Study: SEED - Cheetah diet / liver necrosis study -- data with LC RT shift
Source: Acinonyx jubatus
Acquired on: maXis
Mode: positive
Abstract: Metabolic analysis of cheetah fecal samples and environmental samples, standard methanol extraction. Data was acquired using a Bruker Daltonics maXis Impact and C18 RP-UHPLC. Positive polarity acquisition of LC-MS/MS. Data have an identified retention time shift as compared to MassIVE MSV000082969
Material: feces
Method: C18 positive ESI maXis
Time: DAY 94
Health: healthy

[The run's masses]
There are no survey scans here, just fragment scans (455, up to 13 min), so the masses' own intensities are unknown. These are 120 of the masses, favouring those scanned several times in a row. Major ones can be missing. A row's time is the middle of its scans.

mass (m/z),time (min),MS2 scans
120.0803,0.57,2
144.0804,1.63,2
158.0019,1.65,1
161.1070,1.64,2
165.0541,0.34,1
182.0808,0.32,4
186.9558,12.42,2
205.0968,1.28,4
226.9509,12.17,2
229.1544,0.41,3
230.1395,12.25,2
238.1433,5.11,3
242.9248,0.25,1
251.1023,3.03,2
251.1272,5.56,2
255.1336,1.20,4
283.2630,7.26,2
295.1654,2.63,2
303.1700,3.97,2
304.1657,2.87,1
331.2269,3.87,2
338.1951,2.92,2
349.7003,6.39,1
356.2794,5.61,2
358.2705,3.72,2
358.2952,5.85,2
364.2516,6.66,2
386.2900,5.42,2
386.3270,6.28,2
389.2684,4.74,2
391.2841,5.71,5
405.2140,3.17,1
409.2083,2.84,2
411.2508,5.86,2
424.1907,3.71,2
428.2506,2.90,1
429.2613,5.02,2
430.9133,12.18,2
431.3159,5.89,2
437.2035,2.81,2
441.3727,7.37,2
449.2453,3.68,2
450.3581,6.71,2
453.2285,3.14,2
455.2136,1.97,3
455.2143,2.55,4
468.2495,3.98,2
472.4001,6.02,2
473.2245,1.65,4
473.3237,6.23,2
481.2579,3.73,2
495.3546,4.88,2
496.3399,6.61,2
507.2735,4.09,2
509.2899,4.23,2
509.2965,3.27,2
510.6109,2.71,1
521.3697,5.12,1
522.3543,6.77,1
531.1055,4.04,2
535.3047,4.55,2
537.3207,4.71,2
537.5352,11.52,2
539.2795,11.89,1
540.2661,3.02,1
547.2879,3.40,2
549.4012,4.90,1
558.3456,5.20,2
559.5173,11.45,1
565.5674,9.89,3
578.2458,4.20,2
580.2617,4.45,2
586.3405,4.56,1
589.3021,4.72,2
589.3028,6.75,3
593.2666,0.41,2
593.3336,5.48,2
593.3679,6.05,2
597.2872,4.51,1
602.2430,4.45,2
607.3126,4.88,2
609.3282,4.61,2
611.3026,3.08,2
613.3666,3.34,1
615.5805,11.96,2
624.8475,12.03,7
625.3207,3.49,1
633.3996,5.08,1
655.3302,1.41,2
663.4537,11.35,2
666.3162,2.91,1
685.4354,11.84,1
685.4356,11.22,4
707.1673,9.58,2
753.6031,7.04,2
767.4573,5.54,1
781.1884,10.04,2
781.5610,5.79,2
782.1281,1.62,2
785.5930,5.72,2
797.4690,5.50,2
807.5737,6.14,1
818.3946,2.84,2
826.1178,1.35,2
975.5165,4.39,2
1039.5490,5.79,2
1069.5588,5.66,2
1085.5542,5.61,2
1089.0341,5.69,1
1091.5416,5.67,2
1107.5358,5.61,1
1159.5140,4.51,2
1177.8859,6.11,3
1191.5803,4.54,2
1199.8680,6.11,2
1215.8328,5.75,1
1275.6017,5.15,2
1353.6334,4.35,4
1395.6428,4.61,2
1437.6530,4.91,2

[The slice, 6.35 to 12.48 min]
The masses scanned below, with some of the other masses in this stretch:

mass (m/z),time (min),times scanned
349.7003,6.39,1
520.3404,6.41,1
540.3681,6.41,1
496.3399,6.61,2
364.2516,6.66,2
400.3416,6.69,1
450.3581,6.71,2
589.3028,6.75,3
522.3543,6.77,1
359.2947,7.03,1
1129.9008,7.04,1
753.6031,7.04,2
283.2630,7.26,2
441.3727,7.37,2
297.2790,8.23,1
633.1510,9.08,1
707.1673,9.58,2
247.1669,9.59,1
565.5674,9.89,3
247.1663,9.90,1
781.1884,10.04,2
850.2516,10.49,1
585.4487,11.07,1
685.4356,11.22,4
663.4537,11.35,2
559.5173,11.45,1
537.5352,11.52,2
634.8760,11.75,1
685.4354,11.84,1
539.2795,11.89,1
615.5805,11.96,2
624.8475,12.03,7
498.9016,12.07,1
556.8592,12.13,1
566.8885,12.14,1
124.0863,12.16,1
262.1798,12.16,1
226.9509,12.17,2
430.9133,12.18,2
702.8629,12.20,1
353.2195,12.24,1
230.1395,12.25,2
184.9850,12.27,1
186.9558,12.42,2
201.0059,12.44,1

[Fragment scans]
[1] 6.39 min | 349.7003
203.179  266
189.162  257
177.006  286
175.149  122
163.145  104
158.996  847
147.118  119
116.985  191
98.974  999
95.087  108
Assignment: No confident formula. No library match.

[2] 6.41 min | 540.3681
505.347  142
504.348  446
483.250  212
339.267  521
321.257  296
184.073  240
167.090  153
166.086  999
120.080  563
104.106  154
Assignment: [M+H]+ of C33H49NO5, probably Phe-DCA, CC(CCC(=O)NC(Cc1ccccc1)C(=O)O)C1CCC2C3CCC4CC(O)CCC4(C)C3CC(O)C12C. Likely class: Steroids and steroid derivatives.
Ranked candidates for C33H49NO5 [M+H]+:
- Phe-DCA, CC(CCC(=O)NC(Cc1ccccc1)C(=O)O)C1CCC2C3CCC4CC(O)CCC4(C)C3CC(O)C12C: 0.71
- Phenylalanine conjugated chenodeoxycholic acid, CC(CCC(=O)NC(Cc1ccccc1)C(=O)O)C1CCC2C3C(O)CC4CC(O)CCC4(C)C3CCC12C: 0.04
- something else: 0.25
Peak assignments:
- 104.106: C5H14NO+
- 120.080: C8H10N+ phenylalanine immonium
- 166.086: C9H12NO2+ (piece *NC(Cc1ccccc1)C(=O)O)
- 321.257: C24H33+
- 339.267: C24H35O+
- 504.348: C33H46NO3+

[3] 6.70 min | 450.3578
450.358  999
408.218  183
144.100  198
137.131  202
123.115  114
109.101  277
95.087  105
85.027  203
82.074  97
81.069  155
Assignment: Composition C27H48NO4+; not identified further.

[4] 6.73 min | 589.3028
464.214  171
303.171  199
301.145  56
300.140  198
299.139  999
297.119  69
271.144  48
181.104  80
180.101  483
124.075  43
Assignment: [M+H]+ of C33H40N4O6; a weak lead is C=CC1=C(C)C(Cc2[nH]c(Cc3[nH]c(C=C4NC(=O)C(C)=C4CC)c(C)c3CCC(=O)O)c(CCC(=O)O)c2C)NC1=O or something close to it.
Peak assignments:
- 124.075: C7H10NO+
- 180.101: C10H14NO2+
- 271.144: C16H19N2O2+
- 297.119: C12H17N4O5+
- 299.139: C17H19N2O3+
- 303.171: C17H23N2O3+

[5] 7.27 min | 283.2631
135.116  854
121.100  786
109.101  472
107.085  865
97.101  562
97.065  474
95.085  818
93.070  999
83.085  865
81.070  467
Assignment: Likely formula C18H34O2 ([M+H]+, ion C18H35O2+).
Peak assignments:
- 81.070: C6H9+
- 83.085: C6H11+
- 93.070: C7H9+
- 95.085: C7H11+
- 97.065: C6H9O+
- 97.101: C7H13+
- 107.085: C8H11+
- 109.101: C8H13+
- 121.100: C9H13+
- 135.116: C10H15+

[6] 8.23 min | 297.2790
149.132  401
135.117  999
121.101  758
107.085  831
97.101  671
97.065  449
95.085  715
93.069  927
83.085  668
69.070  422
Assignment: Likely formula C19H36O2 ([M+H]+, ion C19H37O2+).
Peak assignments:
- 69.070: C5H9+
- 83.085: C6H11+
- 93.069: C7H9+
- 95.085: C7H11+
- 97.065: C6H9O+
- 97.101: C7H13+
- 107.085: C8H11+
- 121.101: C9H13+
- 135.117: C10H15+
- 149.132: C11H17+

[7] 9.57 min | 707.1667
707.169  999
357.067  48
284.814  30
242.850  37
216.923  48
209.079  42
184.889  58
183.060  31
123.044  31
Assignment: Reads as siloxane background ion. A better scan would help confirm this.

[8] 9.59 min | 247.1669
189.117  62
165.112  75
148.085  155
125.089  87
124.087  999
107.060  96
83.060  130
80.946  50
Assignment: Best ion formula, uncertain: C12H19N6+.
Peak assignments:
- 83.060: C4H7N2+
- 107.060: C6H7N2+
- 124.087: C6H10N3+
- 165.112: C8H13N4+

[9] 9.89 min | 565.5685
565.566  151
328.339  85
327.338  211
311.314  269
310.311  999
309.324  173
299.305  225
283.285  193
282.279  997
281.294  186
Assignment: Best ion formula, uncertain: C36H73N2O2+. The call may need more than this one scan.

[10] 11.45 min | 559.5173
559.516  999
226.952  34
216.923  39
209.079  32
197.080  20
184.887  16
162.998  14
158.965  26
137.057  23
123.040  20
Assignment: Reads as inorganic or metal-containing ion. A better scan would help confirm this.

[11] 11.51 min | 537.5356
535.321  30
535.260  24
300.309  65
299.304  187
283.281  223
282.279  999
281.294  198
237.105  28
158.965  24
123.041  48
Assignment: Likely formula C34H68N2O2 ([M+H]+, ion C34H69N2O2+). A better scan would help confirm this.
Ranked candidates for C34H68N2O2 [M+H]+:
- N-[2-(hexadecanoylamino)ethyl]hexadecanamide, CCCCCCCCCCCCCCCC(=O)NCCNC(=O)CCCCCCCCCCCCCCC: 0.32
- 2-hexyl-N-[2-(2-hexyldecanoylamino)ethyl]decanamide, CCCCCCCCC(CCCCCC)C(=O)NCCNC(=O)C(CCCCCC)CCCCCCCC: 0.05
- something else: 0.63
Peak assignments:
- 281.294: C18H37N2+
- 282.279: C18H36NO+
- 299.304: C18H39N2O+

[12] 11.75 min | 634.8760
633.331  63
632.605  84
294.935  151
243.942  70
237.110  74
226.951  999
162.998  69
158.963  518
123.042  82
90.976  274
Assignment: Reads as salt cluster ion.

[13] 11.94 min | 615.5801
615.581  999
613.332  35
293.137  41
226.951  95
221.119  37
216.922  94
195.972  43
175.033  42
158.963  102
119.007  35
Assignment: Reads as inorganic or metal-containing ion. A better scan would help confirm this.

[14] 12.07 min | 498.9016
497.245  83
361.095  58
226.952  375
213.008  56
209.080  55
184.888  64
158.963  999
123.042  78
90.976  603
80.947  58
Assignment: Reads as salt cluster ion.

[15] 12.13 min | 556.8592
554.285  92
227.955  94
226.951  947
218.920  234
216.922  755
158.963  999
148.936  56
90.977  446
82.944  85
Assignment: Reads as inorganic or metal-containing ion.

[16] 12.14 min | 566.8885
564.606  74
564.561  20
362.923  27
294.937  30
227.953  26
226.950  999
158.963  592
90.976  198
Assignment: Reads as salt cluster ion.

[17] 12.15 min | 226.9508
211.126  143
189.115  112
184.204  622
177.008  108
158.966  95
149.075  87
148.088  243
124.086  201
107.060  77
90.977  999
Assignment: Reads as salt cluster ion. A better scan would help confirm this.

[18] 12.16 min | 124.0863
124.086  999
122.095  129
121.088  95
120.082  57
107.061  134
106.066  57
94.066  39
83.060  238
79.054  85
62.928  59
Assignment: Composition C6H10N3+; not identified further.

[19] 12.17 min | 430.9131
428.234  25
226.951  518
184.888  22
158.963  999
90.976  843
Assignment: Reads as salt cluster ion.

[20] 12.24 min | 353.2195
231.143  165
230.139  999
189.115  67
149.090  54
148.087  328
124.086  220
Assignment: Probably not a sample metabolite as such: magnesium adduct ion, MgC13H35N3O4S+. A better scan would help confirm this.

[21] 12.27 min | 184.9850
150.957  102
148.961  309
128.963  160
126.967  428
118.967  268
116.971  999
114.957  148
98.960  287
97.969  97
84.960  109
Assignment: Reads as inorganic or metal-containing ion.

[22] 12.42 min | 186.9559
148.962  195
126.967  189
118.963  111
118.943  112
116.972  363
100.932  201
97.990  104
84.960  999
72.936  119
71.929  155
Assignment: Reads as inorganic or metal-containing ion.

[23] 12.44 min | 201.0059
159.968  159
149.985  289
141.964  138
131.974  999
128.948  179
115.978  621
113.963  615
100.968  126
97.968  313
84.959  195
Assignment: Reads as inorganic or metal-containing ion.

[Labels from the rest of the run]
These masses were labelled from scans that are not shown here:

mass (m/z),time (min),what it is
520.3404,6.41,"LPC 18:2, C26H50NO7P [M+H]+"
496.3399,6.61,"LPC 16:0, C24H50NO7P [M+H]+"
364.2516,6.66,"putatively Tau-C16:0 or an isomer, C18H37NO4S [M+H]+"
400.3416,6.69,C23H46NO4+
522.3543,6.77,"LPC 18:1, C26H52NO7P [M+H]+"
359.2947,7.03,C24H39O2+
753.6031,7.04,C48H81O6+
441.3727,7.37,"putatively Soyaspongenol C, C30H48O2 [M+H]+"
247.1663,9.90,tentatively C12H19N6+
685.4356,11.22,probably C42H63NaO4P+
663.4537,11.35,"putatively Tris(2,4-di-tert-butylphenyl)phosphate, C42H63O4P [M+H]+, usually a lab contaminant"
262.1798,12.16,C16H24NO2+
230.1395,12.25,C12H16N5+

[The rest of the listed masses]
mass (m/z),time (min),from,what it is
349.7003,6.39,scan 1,no label
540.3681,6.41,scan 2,"likely Phe-DCA, C33H49NO5 [M+H]+"
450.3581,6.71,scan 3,probably C27H48NO4+
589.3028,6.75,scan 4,"tentatively C=CC1=C(C)C(Cc2[nH]c(Cc3[nH]c(C=C4NC(=O)C(C)=C4CC)c(C)c3CCC(=O)O)c(CCC(=O)O)c2C)NC1=O or an isomer, C33H40N4O6 [M+H]+"
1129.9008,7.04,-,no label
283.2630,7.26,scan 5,probably C18H34O2 [M+H]+
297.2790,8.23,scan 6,probably C19H36O2 [M+H]+
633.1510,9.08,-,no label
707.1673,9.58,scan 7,probably a siloxane background ion
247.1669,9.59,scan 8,tentatively C12H19N6+
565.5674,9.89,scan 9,tentatively C36H73N2O2+
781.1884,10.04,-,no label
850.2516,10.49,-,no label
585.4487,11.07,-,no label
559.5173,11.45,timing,probably [M+Na]+ of the molecule that gives 537.5352 (C34H68N2O2)
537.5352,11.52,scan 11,probably C34H68N2O2 [M+H]+
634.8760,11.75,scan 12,probably a salt cluster ion
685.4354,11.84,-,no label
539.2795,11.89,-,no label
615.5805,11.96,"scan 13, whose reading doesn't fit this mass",no label
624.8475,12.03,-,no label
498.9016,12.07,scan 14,probably a salt cluster ion
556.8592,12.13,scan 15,probably an inorganic or metal-containing ion
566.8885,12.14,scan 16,probably a salt cluster ion
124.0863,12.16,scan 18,probably C6H10N3+
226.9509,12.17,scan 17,probably a salt cluster ion
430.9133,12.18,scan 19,probably a salt cluster ion
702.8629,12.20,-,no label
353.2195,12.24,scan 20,probably a magnesium adduct ion
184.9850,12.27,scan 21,probably an inorganic or metal-containing ion
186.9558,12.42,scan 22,probably an inorganic or metal-containing ion
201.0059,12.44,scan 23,probably an inorganic or metal-containing ion

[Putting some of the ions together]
- At 11.52 min, 2 masses probably come from one molecule, C34H68N2O2: 537.5352 [M+H]+ and 559.5173 [M+Na]+.